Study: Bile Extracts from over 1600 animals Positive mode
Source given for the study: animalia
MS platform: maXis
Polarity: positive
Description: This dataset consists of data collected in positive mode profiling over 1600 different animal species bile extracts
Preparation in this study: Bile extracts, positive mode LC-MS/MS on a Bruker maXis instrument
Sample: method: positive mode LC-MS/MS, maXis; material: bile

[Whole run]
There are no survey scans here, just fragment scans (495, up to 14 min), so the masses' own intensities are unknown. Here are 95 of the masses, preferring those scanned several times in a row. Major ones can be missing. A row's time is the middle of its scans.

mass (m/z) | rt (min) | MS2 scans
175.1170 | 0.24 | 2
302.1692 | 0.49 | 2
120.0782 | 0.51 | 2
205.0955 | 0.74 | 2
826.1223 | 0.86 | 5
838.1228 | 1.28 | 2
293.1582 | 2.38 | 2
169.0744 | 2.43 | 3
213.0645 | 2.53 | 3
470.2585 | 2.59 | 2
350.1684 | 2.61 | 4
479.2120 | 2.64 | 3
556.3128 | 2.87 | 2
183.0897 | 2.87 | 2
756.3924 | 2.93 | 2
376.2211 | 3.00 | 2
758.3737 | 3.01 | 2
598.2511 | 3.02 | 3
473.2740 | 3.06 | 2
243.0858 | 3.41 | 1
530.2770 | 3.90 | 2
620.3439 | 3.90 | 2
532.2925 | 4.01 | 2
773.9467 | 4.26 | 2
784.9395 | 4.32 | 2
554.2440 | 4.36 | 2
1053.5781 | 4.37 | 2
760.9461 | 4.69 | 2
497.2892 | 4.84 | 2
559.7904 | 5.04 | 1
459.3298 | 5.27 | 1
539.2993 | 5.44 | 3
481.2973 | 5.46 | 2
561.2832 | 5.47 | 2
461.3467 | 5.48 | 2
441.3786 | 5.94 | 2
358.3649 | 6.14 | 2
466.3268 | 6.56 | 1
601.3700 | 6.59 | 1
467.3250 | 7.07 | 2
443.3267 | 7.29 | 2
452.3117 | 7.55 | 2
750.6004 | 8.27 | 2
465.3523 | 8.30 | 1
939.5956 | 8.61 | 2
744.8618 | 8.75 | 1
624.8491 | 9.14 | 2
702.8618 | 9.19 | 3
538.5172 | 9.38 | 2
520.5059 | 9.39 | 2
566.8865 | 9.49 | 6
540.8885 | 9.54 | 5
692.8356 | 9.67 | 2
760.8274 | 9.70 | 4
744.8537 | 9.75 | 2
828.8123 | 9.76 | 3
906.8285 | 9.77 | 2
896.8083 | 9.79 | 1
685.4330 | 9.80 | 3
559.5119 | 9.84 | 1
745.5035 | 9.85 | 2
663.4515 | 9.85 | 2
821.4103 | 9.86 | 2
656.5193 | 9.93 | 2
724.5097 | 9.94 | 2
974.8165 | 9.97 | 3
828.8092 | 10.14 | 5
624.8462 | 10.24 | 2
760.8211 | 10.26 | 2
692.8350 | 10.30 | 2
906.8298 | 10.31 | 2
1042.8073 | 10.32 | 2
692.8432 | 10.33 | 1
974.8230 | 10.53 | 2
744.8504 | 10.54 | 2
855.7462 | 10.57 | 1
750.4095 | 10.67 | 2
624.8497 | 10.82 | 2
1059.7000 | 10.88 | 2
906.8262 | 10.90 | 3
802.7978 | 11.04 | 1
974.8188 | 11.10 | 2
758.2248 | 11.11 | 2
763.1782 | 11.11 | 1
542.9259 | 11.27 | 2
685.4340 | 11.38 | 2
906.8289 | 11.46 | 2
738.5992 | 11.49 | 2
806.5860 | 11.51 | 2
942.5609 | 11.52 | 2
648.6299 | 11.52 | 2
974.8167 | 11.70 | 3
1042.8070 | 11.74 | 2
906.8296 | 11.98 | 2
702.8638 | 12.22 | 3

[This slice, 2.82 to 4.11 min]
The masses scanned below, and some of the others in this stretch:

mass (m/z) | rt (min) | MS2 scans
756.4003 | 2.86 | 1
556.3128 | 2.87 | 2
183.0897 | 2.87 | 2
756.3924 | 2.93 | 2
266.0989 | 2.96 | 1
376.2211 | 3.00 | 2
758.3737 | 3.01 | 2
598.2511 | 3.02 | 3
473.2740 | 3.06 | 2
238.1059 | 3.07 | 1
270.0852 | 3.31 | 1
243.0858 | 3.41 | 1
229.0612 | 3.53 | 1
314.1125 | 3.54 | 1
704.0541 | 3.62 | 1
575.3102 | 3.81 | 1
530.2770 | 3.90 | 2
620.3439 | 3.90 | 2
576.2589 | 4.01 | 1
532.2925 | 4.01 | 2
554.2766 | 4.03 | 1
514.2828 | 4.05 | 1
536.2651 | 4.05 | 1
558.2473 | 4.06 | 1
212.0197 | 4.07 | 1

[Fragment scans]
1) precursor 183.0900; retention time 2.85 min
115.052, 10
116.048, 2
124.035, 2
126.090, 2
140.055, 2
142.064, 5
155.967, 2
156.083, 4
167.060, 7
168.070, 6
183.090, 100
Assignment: Composition C12H11N2+; not identified further. This scan alone may not settle the call.

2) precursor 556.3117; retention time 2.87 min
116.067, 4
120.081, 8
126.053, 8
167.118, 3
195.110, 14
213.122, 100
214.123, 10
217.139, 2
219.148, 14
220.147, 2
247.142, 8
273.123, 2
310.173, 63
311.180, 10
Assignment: Ion C29H42N5O6+, likely [M+H]+ of C29H41N5O6; structure open.
Ranked candidates for C29H41N5O6 [M+H]+:
- CC(C)C(NC(=O)C(N)Cc1ccccc1)C(=O)N1CCCC1C(=O)N1CCCC1C(=O)N1CCCC1C(=O)O (in silico), p=0.10
- CC(C)C(N)C(=O)NC(Cc1ccccc1)C(=O)N1CCCC1C(=O)N1CCCC1C(=O)N1CCCC1C(=O)O (in silico), p=0.04
- none of these, p=0.86
Annotated peaks:
- m/z 213.122 C10H17N2O3+
- m/z 219.148 C13H19N2O+
- m/z 247.142 C14H19N2O2+
- m/z 310.173 C15H24N3O4+
- m/z 311.180 C15H25N3O4+•

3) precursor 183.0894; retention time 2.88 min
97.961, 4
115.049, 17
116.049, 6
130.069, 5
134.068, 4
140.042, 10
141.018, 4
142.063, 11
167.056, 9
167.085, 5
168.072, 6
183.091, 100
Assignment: Fragments with one fitting formula: 116.049 C8H6N+. Formula: undetermined. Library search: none.

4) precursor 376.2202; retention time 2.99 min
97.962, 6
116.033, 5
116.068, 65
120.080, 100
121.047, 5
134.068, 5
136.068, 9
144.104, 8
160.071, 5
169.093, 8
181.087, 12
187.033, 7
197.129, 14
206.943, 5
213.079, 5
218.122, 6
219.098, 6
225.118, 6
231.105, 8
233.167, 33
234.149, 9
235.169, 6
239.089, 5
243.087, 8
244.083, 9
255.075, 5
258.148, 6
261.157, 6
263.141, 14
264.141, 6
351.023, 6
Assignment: Best ion formula, uncertain: C20H30N3O4+.
Ranked candidates for C20H29N3O4 [M+H]+:
- Leu-Phe-Pro, CC(C)CC(N)C(=O)NC(Cc1ccccc1)C(=O)N1CCCC1C(=O)O, p=0.23
- Ile-Phe-Pro, CCC(C)C(N)C(=O)NC(Cc1ccccc1)C(=O)N1CCCC1C(=O)O, p=0.17
- Phe-Ile-Pro, CCC(C)C(NC(=O)C(N)Cc1ccccc1)C(=O)N1CCCC1C(=O)O, p=0.06
- Phe-Leu-Pro, CC(C)CC(NC(=O)C(N)Cc1ccccc1)C(=O)N1CCCC1C(=O)O, p=0.05
- none of these, p=0.49
Annotated peaks:
- m/z 116.033 C4H6NO3+
- m/z 120.080 C8H10N+
- m/z 160.071 C5H10N3O3+
- m/z 181.087 C13H11N+•
- m/z 258.148 C16H20NO2+
- m/z 261.157 C15H21N2O2+
- m/z 263.141 C19H19O+

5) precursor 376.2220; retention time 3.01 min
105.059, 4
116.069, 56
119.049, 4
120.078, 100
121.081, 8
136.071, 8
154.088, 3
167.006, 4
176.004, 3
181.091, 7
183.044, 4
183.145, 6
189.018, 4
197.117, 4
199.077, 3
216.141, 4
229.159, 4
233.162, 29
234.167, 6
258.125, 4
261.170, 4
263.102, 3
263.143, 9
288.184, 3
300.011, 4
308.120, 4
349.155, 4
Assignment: Best ion formula, uncertain: C20H30N3O4+. This scan alone may not settle the call.

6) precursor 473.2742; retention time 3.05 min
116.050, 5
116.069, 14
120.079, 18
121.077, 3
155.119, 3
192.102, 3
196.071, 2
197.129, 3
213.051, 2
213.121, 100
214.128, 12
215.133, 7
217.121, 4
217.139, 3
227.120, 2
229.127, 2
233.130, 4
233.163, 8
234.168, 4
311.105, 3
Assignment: Composition C25H37N4O5+; not identified further. Likely class: Polypeptides.
Annotated peaks:
- m/z 213.121 C10H17N2O3+
- m/z 233.163 C14H21N2O+
- m/z 234.168 C11H24NO4+

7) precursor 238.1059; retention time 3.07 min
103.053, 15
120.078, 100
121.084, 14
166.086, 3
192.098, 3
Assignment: Composition C12H16NO4+; not identified further.
Annotated peaks:
- m/z 103.053 C8H7+

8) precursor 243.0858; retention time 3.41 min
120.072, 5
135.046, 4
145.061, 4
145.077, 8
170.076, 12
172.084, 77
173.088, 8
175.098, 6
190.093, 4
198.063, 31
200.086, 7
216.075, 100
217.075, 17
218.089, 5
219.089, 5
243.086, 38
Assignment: Neutral formula C12H10N4O2 ([M+H]+); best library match lumichrome, SMILES Cc1cc2nc3[nH]c(=O)[nH]c(=O)c3nc2cc1C.
Annotated peaks:
- m/z 216.075 C11H10N3O2+
- m/z 243.086 C12H11N4O2+ precursor

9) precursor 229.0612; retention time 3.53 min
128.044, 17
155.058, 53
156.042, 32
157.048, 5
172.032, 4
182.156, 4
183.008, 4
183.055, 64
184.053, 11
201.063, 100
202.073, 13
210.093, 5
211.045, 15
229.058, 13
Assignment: Ion C12H9N2O3+, likely [M+H]+ of C12H8N2O3; structure open. This scan alone may not settle the call.
Annotated peaks:
- m/z 156.042 C10H6NO+
- m/z 183.055 C11H7N2O+
- m/z 201.063 C11H9N2O2+
- m/z 229.058 C12H9N2O3+ precursor

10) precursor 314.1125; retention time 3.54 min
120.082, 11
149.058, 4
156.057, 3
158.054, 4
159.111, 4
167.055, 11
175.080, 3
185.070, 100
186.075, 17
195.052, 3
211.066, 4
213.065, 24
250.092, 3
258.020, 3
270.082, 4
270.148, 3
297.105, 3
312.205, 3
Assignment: Likely CC(O)C(NC(=O)c1cc2c(cn1)[nH]c1ccccc12)C(=O)O (C16H15N3O4, [M+H]+).
Ranked candidates for C16H15N3O4 [M+H]+:
- CC(O)C(NC(=O)c1cc2c(cn1)[nH]c1ccccc12)C(=O)O, p=0.70
- none of these, p=0.30
Annotated peaks:
- m/z 158.054 C5H8N3O3+
- m/z 167.055 C8H9NO3+•
- m/z 185.070 C11H9N2O+
- m/z 213.065 C12H9N2O2+

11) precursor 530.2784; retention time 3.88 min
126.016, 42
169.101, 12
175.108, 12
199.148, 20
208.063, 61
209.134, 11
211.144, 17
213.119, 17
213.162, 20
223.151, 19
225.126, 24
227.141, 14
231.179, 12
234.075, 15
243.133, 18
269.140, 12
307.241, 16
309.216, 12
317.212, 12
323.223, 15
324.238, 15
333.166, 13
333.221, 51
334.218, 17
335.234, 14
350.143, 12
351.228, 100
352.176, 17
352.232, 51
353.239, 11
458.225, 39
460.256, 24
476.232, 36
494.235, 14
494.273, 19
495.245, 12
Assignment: Best ion formula, uncertain: C26H44NO8S+.
Annotated peaks:
- m/z 208.063 C7H14NO4S+
- m/z 209.134 C13H21S+
- m/z 213.162 C16H21+
- m/z 223.151 C14H23S+
- m/z 225.126 C16H17O+
- m/z 227.141 C16H19O+
- m/z 234.075 C12H12NO4+
- m/z 269.140 C11H25O5S+
- m/z 307.241 C23H31+
- m/z 317.212 C17H33O3S+
- m/z 323.223 C16H35O4S+
- m/z 333.166 C19H25O5+
- m/z 333.221 C21H33OS+
- m/z 335.234 C24H31O+
- m/z 351.228 C24H31O2+
- m/z 352.176 C15H30NO6S+
- m/z 352.232 C16H34NO7+

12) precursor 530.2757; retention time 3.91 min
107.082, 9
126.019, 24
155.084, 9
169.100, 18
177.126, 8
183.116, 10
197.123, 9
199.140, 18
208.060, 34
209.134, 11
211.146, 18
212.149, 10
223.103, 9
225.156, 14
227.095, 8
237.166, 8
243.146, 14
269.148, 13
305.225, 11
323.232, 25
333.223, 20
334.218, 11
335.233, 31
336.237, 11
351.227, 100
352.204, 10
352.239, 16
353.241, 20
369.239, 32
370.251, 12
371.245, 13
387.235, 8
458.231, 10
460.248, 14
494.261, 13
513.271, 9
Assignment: Ion C26H44NO8S+, likely [M+H]+ of C26H43NO8S; structure open.
Annotated peaks:
- m/z 155.084 C12H11+
- m/z 169.100 C13H13+
- m/z 177.126 C12H17O+
- m/z 183.116 C14H15+
- m/z 209.134 C13H21S+
- m/z 211.146 C16H19+
- m/z 237.166 C15H25S+
- m/z 305.225 C23H29+
- m/z 335.233 C24H31O+
- m/z 351.227 C24H31O2+
- m/z 369.239 C24H33O3+
- m/z 458.231 C26H36NO4S+

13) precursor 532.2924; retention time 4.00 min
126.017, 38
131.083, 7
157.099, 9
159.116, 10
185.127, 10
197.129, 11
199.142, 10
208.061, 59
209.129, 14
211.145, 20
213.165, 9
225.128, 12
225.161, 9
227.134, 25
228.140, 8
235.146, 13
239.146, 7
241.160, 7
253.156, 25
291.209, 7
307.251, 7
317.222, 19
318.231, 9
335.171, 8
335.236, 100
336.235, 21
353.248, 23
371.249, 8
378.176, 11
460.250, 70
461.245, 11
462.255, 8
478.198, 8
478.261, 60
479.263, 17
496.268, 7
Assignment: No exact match. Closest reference: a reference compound, CC(CCC(=O)NCCS(=O)(=O)O)C1CCC2C3C(O)CC4CC(=O)CCC4(C)C3CC(O)C12C ([M+H]+ 514.2833), shifted by +18.0106 (+H2O). That gives C26H46NO8S+. Treat the relationship as a lead only.
Annotated peaks:
- m/z 126.017 C5H4NO3+
- m/z 159.116 C12H15+
- m/z 208.061 C7H14NO4S+
- m/z 211.145 C16H19+
- m/z 225.161 C17H21+
- m/z 228.140 C12H22NOS+
- m/z 235.146 C18H19+
- m/z 241.160 C14H25OS+
- m/z 253.156 C18H21O+
- m/z 291.209 C22H27+
- m/z 317.222 C24H29+
- m/z 353.248 C21H37O2S+
- m/z 460.250 C26H38NO4S+
- m/z 478.261 C26H40NO5S+
- m/z 496.268 C26H42NO6S+

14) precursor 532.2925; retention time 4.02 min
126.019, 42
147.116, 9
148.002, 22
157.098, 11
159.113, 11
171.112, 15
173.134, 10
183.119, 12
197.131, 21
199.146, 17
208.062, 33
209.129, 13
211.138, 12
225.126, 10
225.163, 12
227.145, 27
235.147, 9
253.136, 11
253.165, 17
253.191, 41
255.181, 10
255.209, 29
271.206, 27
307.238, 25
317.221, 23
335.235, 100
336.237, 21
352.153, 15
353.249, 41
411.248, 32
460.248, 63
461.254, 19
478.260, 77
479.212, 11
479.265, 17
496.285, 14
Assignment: Best ion formula, uncertain: C26H46NO8S+.
Annotated peaks:
- m/z 147.116 C11H15+
- m/z 173.134 C10H21S+
- m/z 183.119 C11H19S+
- m/z 197.131 C15H17+
- m/z 199.146 C15H19+
- m/z 208.062 C7H14NO4S+
- m/z 209.129 C16H17+
- m/z 225.126 C16H17O+
- m/z 225.163 C17H21+
- m/z 227.145 C13H23OS+
- m/z 235.147 C18H19+
- m/z 253.165 C14H23NO3+•
- m/z 255.209 C19H27+
- m/z 271.206 C16H31OS+
- m/z 307.238 C23H31+
- m/z 460.248 C26H38NO4S+
- m/z 478.260 C26H40NO5S+
- m/z 496.285 C26H42NO8+

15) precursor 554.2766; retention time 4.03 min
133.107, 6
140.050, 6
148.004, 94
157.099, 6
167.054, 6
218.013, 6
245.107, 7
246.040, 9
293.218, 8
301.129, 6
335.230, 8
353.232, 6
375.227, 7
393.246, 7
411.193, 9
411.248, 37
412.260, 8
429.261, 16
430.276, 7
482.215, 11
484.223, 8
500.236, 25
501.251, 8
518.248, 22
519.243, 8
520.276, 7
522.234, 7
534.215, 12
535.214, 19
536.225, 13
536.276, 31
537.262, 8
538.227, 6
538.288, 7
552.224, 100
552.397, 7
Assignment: Best ion formula, uncertain: C26H45NNaO8S+. This scan alone may not settle the call.
Annotated peaks:
- m/z 148.004 C4H6NO3S+
- m/z 157.099 C12H13+
- m/z 167.054 C5H11O6+
- m/z 301.129 C11H25O7S+
- m/z 353.232 C17H37O5S+
- m/z 393.246 C19H37O8+
- m/z 412.260 C24H39NNaOS+
- m/z 501.251 C25H41O8S+

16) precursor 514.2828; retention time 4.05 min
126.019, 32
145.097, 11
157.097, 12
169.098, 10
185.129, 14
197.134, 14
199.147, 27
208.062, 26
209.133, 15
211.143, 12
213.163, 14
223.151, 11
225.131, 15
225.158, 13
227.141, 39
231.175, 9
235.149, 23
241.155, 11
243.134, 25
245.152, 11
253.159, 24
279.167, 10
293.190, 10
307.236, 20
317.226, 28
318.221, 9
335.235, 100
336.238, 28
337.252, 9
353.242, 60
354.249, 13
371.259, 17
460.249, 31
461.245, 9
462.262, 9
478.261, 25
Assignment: [M+H]+ of C26H43NO7S; a weak lead is 7-oxo-taurodeoxycholate, CC(CCC(=O)NCCS(=O)(=O)O)C1CCC2C3C(=O)CC4CC(O)CCC4(C)C3CC(O)C12C or something close to it. Likely class: Steroids and steroid derivatives.
Ranked candidates for C26H43NO7S [M+H]+:
- 7-oxo-taurodeoxycholate, CC(CCC(=O)NCCS(=O)(=O)O)C1CCC2C3C(=O)CC4CC(O)CCC4(C)C3CC(O)C12C, p=0.25
- CC(CCC(=O)NCCS(=O)(=O)O)C1CCC23C4C(CC(O)C12C)C1(C)CCC(O)CC1CC43O, p=0.07
- CC(CCC(=O)NCCS(=O)(=O)O)C1CCC2C3C(=O)C(O)C4CC(O)CCC4(C)C3CCC12C (in silico), p=0.03
- none of these, p=0.65
Annotated peaks:
- m/z 126.019 C5H4NO3+
- m/z 197.134 C12H21S+
- m/z 199.147 C15H19+
- m/z 208.062 C7H14NO4S+
- m/z 209.133 C13H21S+
- m/z 213.163 C16H21+
- m/z 223.151 C14H23S+
- m/z 225.131 C9H21O6+
- m/z 227.141 C16H19O+
- m/z 231.175 C13H27OS+
- m/z 235.149 C15H23S+
- m/z 241.155 C17H21O+
- m/z 245.152 C16H21O2+
- m/z 253.159 C15H25OS+
- m/z 293.190 C18H29OS+
- m/z 317.226 C21H33S+
- m/z 353.242 C24H33O2+
- m/z 371.259 C21H39O3S+
- m/z 460.249 C26H38NO4S+
- m/z 478.261 C26H40NO5S+

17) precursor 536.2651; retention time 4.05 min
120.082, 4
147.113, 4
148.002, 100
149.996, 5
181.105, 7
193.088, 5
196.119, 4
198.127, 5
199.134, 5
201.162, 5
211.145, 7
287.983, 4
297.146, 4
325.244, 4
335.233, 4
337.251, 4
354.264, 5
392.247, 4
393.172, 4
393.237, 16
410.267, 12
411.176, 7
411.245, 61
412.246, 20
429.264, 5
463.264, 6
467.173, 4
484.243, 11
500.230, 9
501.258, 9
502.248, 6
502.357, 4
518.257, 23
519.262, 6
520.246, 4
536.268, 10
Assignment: Appears at about the same time as scan 16, and the two masses fit one molecule, C26H43NO7S, as [M+H]+ there and [M+Na]+ here. Without that clue: [M+Na]+ of C26H43NO7S; a weak lead is CC(CCC(=O)NCCS(=O)(=O)O)C1CCC2C3C(O)CC4CC(O)CCC4(C)C3CC(=O)C12C or something close to it.
Annotated peaks:
- m/z 181.105 C7H17O5+
- m/z 193.088 C8H17O3S+
- m/z 201.162 C15H21+
- m/z 411.176 C19H32NaO6S+
- m/z 411.245 C24H36NaO4+

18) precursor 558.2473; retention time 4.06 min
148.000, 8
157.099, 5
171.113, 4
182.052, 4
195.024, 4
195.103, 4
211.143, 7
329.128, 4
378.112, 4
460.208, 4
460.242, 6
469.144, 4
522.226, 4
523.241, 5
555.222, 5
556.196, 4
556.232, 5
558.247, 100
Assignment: Appears at about the same time as scan 16, and together they fit one molecule, C26H43NO7S, as [M+H]+ there and [M+2Na-H]+ here. From this scan alone: Best ion formula, uncertain: C28H41NNaO7S+.
Annotated peaks:
- m/z 148.000 C5H3NNaO3+
- m/z 157.099 C12H13+
- m/z 195.103 C8H19O3S+
- m/z 329.128 C15H23NO5S+•
- m/z 378.112 C19H22O6S+•
- m/z 558.247 C28H41NNaO7S+ precursor

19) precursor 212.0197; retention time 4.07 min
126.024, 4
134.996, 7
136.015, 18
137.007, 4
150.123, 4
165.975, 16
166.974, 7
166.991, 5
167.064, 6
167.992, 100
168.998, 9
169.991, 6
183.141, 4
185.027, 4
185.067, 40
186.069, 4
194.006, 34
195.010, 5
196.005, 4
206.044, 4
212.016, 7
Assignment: Composition C9H10NOS2+; not identified further. This scan alone may not settle the call.

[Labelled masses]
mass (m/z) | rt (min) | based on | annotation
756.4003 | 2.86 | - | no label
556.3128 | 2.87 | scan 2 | probably C29H41N5O6 [M+H]+
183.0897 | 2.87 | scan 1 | probably C12H11N2+
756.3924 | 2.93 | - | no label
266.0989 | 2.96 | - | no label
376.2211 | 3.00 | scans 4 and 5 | tentatively C20H30N3O4+
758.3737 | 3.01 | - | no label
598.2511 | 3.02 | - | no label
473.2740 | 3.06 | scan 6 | C25H37N4O5+
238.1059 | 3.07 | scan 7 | C12H16NO4+
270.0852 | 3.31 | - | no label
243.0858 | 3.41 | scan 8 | putatively lumichrome, C12H10N4O2 [M+H]+
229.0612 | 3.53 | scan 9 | probably C12H8N2O3 [M+H]+
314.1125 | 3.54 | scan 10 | likely CC(O)C(NC(=O)c1cc2c(cn1)[nH]c1ccccc12)C(=O)O, C16H15N3O4 [M+H]+
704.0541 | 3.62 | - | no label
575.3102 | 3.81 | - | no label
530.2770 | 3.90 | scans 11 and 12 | probably C26H43NO8S [M+H]+
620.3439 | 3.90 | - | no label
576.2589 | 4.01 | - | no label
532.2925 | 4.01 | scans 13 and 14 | C26H46NO8S+
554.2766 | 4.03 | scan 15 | tentatively C26H45NNaO8S+
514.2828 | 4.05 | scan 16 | tentatively 7-oxo-taurodeoxycholate or an isomer, C26H43NO7S [M+H]+
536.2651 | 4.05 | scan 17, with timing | tentatively CC(CCC(=O)NCCS(=O)(=O)O)C1CCC2C3C(O)CC4CC(O)CCC4(C)C3CC(=O)C12C or an isomer, C26H43NO7S [M+Na]+, though it may just be [M+Na]+ of the molecule that gives 514.2828 (tentatively 7-oxo-taurodeoxycholate or an isomer)
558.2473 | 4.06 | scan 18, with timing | tentatively C28H41NNaO7S+, though it may just be [M+2Na-H]+ of the molecule that gives 514.2828 (tentatively 7-oxo-taurodeoxycholate or an isomer)
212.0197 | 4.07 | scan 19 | probably C9H10NOS2+